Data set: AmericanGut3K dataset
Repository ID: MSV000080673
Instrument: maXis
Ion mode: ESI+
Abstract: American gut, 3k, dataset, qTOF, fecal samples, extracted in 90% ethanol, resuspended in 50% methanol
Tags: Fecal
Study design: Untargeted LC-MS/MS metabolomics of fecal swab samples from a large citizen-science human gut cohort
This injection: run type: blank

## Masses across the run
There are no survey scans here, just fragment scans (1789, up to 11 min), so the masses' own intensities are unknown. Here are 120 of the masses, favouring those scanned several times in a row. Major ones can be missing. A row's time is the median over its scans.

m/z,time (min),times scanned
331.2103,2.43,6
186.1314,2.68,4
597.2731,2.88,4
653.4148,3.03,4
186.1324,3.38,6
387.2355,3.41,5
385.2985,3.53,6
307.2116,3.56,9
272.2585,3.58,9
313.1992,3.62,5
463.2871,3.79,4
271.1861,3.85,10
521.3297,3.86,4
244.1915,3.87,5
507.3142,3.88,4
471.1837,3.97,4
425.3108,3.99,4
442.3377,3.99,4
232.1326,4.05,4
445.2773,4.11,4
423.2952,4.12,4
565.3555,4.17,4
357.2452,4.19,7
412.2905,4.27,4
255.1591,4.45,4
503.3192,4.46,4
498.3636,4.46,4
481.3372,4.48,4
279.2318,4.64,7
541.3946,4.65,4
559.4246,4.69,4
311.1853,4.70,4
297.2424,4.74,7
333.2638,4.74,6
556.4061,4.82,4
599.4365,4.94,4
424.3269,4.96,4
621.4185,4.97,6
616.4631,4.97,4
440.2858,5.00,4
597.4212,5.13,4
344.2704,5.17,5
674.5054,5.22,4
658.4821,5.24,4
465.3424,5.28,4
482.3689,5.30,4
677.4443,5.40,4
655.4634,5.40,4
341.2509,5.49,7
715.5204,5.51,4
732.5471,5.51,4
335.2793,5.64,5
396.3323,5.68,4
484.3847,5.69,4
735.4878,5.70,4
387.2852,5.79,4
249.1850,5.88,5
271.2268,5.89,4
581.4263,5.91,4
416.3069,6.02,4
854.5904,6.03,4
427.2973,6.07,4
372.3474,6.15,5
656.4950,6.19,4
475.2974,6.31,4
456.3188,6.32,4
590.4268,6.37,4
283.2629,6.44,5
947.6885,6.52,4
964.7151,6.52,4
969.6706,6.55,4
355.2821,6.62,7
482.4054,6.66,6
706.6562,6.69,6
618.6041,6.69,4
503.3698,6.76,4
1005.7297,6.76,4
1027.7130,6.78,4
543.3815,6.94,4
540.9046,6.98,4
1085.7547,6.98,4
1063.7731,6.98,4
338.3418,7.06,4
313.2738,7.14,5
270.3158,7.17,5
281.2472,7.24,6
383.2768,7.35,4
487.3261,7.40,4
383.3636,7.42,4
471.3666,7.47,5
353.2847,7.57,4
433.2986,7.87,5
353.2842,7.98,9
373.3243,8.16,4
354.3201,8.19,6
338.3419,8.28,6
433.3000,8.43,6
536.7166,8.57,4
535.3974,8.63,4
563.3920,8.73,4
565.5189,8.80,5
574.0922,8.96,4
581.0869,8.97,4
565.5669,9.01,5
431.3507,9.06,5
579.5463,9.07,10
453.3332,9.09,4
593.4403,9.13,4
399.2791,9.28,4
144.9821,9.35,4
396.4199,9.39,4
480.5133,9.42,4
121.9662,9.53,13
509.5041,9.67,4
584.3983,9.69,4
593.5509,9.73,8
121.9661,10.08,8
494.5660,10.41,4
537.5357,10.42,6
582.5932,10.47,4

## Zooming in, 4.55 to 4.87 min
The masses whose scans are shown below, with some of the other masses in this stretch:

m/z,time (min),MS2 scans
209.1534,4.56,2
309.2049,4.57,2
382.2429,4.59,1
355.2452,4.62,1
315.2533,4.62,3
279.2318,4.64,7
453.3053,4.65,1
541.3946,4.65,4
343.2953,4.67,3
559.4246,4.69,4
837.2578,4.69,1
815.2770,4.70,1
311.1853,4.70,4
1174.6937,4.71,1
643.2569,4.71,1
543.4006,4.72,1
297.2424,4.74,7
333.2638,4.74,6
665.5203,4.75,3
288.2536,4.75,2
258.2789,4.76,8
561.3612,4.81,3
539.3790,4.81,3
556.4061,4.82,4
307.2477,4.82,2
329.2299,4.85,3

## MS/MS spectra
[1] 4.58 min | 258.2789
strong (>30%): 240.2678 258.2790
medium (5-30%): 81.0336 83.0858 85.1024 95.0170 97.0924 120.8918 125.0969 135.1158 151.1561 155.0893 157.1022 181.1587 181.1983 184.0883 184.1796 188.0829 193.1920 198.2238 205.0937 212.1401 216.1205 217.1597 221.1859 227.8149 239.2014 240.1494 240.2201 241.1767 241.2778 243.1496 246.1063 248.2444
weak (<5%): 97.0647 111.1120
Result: Ion formula C16H36NO+; adduct and structure open. (p = 0.91).
Peak assignments:
  258.2790 C16H36NO+ precursor
  240.2678 C16H34N+ (loss of H2O)
  83.0858 C6H11+

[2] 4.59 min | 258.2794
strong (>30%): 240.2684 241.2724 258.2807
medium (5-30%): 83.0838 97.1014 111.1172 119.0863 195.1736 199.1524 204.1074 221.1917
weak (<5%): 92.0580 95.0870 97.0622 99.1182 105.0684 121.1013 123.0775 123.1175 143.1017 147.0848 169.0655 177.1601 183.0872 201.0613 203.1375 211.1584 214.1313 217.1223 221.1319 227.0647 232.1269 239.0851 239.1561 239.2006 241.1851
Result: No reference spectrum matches. No confident formula. Mass differences fit H2O to 240.2684.

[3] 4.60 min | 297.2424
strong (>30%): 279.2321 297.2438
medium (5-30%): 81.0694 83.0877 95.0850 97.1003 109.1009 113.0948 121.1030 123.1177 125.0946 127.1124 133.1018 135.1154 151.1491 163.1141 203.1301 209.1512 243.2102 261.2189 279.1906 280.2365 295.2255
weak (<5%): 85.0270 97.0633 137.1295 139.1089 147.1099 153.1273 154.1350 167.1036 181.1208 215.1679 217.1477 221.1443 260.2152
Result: Ion formula C18H33O3+; adduct and structure open. (p = 1.00).
Peak assignments:
  297.2438 C18H33O3+ precursor
  279.2321 C18H31O2+ (loss of H2O)
  243.2102 C18H27+ (loss of 3 H2O)
  181.1208 C11H17O2+
  153.1273 C10H17O+
  133.1018 C10H13+
  127.1124 C8H15O+
  113.0948 C7H13O+
  109.1009 C8H13+
  97.1003 C7H13+
  95.0850 C7H11+
  81.0694 C6H9+

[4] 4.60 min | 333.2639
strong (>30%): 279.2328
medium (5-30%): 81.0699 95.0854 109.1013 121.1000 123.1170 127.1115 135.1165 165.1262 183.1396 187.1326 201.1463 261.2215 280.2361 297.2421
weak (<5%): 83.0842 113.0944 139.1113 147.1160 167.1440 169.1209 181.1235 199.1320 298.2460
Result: Likely formula C18H36O5 ([M+H]+, ion C18H37O5+). (p = 0.98). Class: Fatty Acyls.
Chance of each structure for C18H36O5 [M+H]+:
  9% 10,11,12-trihydroxyoctadecanoic acid, CCCCCCC(O)C(O)C(O)CCCCCCCCC(=O)O
  4% 9,11,12-trihydroxyoctadecanoic acid, CCCCCCC(O)C(O)CC(O)CCCCCCCC(=O)O
  4% 9,10,12-trihydroxyoctadecanoic acid, CCCCCCC(O)CC(O)C(O)CCCCCCCC(=O)O
  3% Isophloionolic acid, O=C(O)CCCCCCCC(O)C(O)CCCCCCCCO
  80% none of these
Peak assignments:
  297.2421 C18H33O3+ (loss of 2 H2O)
  279.2328 C18H31O2+ (loss of 3 H2O)
  261.2215 C18H29O+
  187.1326 C10H19O3+
  169.1209 C10H17O2+
  165.1262 C11H17O+
  147.1160 C11H15+
  135.1165 C10H15+
  127.1115 C8H15O+
  123.1170 C9H15+
  121.1000 C9H13+
  109.1013 C8H13+
  95.0854 C7H11+
  81.0699 C6H9+

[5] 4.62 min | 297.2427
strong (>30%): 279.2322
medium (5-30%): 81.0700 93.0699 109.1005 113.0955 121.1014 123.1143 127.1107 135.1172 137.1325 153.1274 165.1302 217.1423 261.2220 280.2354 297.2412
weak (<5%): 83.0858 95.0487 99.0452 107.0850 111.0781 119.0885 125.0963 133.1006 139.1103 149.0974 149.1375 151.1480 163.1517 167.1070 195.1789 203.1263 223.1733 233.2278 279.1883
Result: Appears at about the same time as scan 4, and the two masses fit one molecule, C18H36O5, as [M+H]+ there and [M+H-2H2O]+ here. So this ion is probably C18H33O3+.
Peak assignments:
  297.2412 C18H33O3+ precursor
  279.2322 C18H31O2+ (loss of H2O)
  261.2220 C18H29O+ (loss of 2 H2O)
  167.1070 C10H15O2+
  153.1274 C10H17O+
  151.1480 C11H19+
  137.1325 C10H17+
  135.1172 C10H15+
  127.1107 C8H15O+
  121.1014 C9H13+
  113.0955 C7H13O+
  109.1005 C8H13+
  107.0850 C8H11+
  93.0699 C7H9+
  81.0700 C6H9+

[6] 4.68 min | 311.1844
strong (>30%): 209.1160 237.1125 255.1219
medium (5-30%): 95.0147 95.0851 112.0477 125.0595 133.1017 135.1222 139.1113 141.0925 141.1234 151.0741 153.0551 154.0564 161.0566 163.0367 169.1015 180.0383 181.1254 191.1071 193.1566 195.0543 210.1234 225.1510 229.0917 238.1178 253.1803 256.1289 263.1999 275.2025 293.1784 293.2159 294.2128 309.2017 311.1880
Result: Tentative composition C17H27O5+. (p = 0.75).
Peak assignments:
  311.1880 C17H27O5+ precursor
  256.1289 C13H20O5+•
  255.1219 C13H19O5+ (loss of C4H8)
  253.1803 C15H25O3+ (loss of C2H2O2)
  237.1125 C13H17O4+ (loss of C4H10O)
  209.1160 C12H17O3+
  191.1071 C12H15O2+
  169.1015 C13H13+
  153.0551 C8H9O3+
  151.0741 C9H11O2+
  139.1113 C9H15O+
  133.1017 C10H13+
  125.0595 C7H9O2+
  95.0851 C7H11+

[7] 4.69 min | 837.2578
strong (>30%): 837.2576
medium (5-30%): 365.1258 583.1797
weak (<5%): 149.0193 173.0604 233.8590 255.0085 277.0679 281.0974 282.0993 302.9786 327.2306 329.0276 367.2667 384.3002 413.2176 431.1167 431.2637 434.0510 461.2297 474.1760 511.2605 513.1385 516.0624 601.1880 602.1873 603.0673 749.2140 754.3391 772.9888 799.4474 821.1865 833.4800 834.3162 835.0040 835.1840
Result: Tentative composition C40H46NaO18+. This ion alone may not settle the call.

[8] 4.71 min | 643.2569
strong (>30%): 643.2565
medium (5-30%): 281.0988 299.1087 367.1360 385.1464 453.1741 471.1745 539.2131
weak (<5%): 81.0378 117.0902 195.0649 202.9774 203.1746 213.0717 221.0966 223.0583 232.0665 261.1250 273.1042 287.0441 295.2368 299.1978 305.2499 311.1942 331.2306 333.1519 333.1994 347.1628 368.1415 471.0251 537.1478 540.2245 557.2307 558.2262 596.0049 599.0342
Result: Tentative composition C28H44NaO15+. (p = 0.62).
Peak assignments:
  643.2565 C28H44NaO15+ precursor
  539.2131 C26H35O12+
  299.1978 C18H28NaO2+
  299.1087 C12H20NaO7+
  281.0988 C12H18NaO6+
  221.0966 C16H13O+
  213.0717 C8H14NaO5+
  195.0649 C10H11O4+
  117.0902 C6H13O2+

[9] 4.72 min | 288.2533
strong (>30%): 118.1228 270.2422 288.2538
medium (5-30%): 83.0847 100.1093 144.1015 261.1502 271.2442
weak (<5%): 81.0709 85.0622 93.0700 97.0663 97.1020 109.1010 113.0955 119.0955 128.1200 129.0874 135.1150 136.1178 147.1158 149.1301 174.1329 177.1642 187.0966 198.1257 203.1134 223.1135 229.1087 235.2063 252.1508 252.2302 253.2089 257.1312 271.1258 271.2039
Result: Likely formula C16H33NO3 ([M+H]+, ion C16H34NO3+). (p = 0.92). Class: Fatty Acyls.
Peak assignments:
  288.2538 C16H34NO3+ precursor
  270.2422 C16H32NO2+ (loss of H2O)
  252.2302 C16H30NO+ (loss of 2 H2O)
  235.2063 C16H27O+ (loss of 2 H2O + NH3)
  177.1642 C13H21+
  147.1158 C11H15+
  144.1015 C7H14NO2+
  118.1228 C6H16NO+
  113.0955 C7H13O+
  109.1010 C8H13+
  97.1020 C7H13+
  93.0700 C7H9+
  83.0847 C6H11+

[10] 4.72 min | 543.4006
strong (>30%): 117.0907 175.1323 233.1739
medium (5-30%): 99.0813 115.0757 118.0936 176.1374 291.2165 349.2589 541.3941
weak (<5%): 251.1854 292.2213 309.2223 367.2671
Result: Tentatively PPG (9), CC(O)COC(C)COC(C)COC(C)COC(C)COC(C)COC(C)COC(C)COC(C)CO (C27H56O10, [M+H]+). The selected precursor is its M+2 isotope peak. (p = 0.52)

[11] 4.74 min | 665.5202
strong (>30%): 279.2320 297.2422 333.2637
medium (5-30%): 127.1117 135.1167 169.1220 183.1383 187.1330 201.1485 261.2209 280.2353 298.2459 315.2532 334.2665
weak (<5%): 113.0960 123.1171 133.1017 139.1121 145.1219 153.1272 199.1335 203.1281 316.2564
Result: Comes out with scan 4, and together they fit one molecule, C18H36O5, as [M+H]+ there and [2M+H]+ here. That would make the ion C36H73O10+.
Peak assignments:
  333.2637 C18H37O5+
  315.2532 C18H35O4+
  297.2422 C18H33O3+
  279.2320 C18H31O2+
  261.2209 C18H29O+
  203.1281 C10H19O4+
  201.1485 C11H21O3+
  187.1330 C10H19O3+
  183.1383 C11H19O2+
  169.1220 C10H17O2+
  135.1167 C10H15+
  127.1117 C8H15O+

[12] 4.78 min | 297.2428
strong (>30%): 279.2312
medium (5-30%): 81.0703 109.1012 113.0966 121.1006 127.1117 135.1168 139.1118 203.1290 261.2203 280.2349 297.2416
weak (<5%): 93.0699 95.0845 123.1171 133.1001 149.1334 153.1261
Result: Comes out with scan 4, and together they fit one molecule, C18H36O5, as [M+H]+ there and [M+H-2H2O]+ here. So this ion is probably C18H33O3+.
Peak assignments:
  297.2416 C18H33O3+ precursor
  279.2312 C18H31O2+ (loss of H2O)
  261.2203 C18H29O+ (loss of 2 H2O)
  139.1118 C9H15O+
  135.1168 C10H15+
  127.1117 C8H15O+
  121.1006 C9H13+
  113.0966 C7H13O+
  109.1012 C8H13+
  95.0845 C7H11+
  81.0703 C6H9+

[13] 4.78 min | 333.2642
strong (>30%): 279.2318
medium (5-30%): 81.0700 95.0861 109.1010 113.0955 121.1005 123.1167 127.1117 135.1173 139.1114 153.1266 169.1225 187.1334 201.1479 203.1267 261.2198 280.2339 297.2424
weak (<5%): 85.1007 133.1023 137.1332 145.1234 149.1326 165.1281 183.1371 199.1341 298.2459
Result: Likely formula C18H36O5 ([M+H]+, ion C18H37O5+). (p = 0.99). Class: Fatty Acyls.
Chance of each structure for C18H36O5 [M+H]+:
  9% 10,11,12-trihydroxyoctadecanoic acid, CCCCCCC(O)C(O)C(O)CCCCCCCCC(=O)O
  4% 9,11,12-trihydroxyoctadecanoic acid, CCCCCCC(O)C(O)CC(O)CCCCCCCC(=O)O
  4% 9,10,12-trihydroxyoctadecanoic acid, CCCCCCC(O)CC(O)C(O)CCCCCCCC(=O)O
  3% Isophloionolic acid, O=C(O)CCCCCCCC(O)C(O)CCCCCCCCO
  80% none of these
Peak assignments:
  297.2424 C18H33O3+ (loss of 2 H2O)
  279.2318 C18H31O2+ (loss of 3 H2O)
  261.2198 C18H29O+
  203.1267 C10H19O4+
  201.1479 C11H21O3+
  187.1334 C10H19O3+
  169.1225 C10H17O2+
  153.1266 C10H17O+
  139.1114 C9H15O+
  135.1173 C10H15+
  127.1117 C8H15O+
  123.1167 C9H15+
  121.1005 C9H13+
  113.0955 C7H13O+
  109.1010 C8H13+
  95.0861 C7H11+
  81.0700 C6H9+

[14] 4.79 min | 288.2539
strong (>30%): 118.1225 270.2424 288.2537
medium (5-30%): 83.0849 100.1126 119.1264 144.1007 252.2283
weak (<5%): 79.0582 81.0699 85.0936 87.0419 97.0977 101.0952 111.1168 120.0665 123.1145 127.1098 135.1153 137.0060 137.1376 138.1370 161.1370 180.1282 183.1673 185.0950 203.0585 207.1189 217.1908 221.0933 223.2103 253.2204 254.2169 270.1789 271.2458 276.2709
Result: Likely formula C16H33NO3 ([M+H]+, ion C16H34NO3+). (p = 0.94). Class: Fatty Acyls.
Peak assignments:
  288.2537 C16H34NO3+ precursor
  270.2424 C16H32NO2+ (loss of H2O)
  144.1007 C7H14NO2+
  118.1225 C6H16NO+
  111.1168 C8H15+
  100.1126 C6H14N+
  83.0849 C6H11+
  81.0699 C6H9+

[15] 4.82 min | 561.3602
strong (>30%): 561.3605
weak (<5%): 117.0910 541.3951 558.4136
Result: Tentative composition C27H54NaO10+. This ion alone may not settle the call.

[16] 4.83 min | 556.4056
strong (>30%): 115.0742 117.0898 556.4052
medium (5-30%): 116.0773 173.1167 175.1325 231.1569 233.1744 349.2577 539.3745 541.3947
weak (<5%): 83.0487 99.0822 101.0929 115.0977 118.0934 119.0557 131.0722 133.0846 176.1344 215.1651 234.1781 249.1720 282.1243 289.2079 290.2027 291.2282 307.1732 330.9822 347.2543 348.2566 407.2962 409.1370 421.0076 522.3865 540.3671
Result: Tentative composition C27H58NO10+. This ion alone may not settle the call. (p = 0.85).
Peak assignments:
  556.4052 C27H58NO10+ precursor
  539.3745 C27H55O10+ (loss of NH3)
  349.2577 C18H37O6+
  249.1720 C15H23NO2+•
  233.1744 C12H25O4+
  215.1651 C12H23O3+
  175.1325 C9H19O3+
  173.1167 C9H17O3+
  133.0846 C6H13O3+
  117.0898 C6H13O2+
  115.0742 C6H11O2+
  83.0487 C5H7O+

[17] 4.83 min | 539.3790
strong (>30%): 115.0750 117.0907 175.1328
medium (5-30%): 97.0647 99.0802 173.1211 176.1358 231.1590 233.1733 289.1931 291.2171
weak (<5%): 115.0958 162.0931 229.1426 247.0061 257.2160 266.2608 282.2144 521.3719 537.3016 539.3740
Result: Ion formula C27H55O10+; adduct and structure open. (p = 0.90).
Peak assignments:
  539.3740 C27H55O10+ precursor
  291.2171 C15H31O5+
  289.1931 C22H25+
  233.1733 C12H25O4+
  231.1590 C12H23O4+
  229.1426 C12H21O4+
  175.1328 C9H19O3+
  117.0907 C6H13O2+
  115.0750 C6H11O2+
  99.0802 C6H11O+
  97.0647 C6H9O+

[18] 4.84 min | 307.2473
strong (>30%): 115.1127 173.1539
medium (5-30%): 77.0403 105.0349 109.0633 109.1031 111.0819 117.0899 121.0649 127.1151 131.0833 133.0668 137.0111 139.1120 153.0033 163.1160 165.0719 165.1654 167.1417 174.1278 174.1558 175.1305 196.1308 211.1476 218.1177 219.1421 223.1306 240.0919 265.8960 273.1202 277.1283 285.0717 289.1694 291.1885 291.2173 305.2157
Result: Tentative composition C16H35O5+.

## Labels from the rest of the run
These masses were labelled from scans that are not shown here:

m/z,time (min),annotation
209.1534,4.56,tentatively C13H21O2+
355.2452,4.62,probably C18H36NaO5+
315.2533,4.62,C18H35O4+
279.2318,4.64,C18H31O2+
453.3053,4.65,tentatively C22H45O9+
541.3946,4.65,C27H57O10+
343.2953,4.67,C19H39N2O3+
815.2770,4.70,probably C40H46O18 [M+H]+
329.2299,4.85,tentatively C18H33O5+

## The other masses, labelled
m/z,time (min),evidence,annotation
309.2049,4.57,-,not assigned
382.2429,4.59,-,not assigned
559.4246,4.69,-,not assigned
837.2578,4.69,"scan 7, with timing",probably [M+Na]+ of the molecule that gives 815.2770 (C40H46O18)
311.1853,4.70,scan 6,tentatively C17H27O5+
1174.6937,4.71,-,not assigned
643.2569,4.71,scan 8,tentatively C28H44NaO15+
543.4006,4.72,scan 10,perhaps an isotope peak of C27H57O10+
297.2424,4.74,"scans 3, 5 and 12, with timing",probably [M+H-2H2O]+ of the molecule that gives 333.2638 (C18H36O5)
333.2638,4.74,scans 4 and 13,probably C18H36O5 [M+H]+
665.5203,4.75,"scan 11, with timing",probably [2M+H]+ of the molecule that gives 333.2638 (C18H36O5)
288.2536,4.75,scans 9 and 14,probably C16H33NO3 [M+H]+
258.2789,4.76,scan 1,C16H36NO+
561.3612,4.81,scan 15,tentatively C27H54NaO10+
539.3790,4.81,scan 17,C27H55O10+
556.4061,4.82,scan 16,tentatively C27H58NO10+
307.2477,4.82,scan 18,tentatively C16H35O5+

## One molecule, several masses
- At 4.70 min, 2 masses probably come from one molecule, C40H46O18: 815.2770 [M+H]+ and 837.2578 [M+Na]+.
- At 4.74 min, 3 masses probably come from one molecule, C18H36O5: 333.2638 [M+H]+, 297.2424 [M+H-2H2O]+ and 665.5203 [2M+H]+.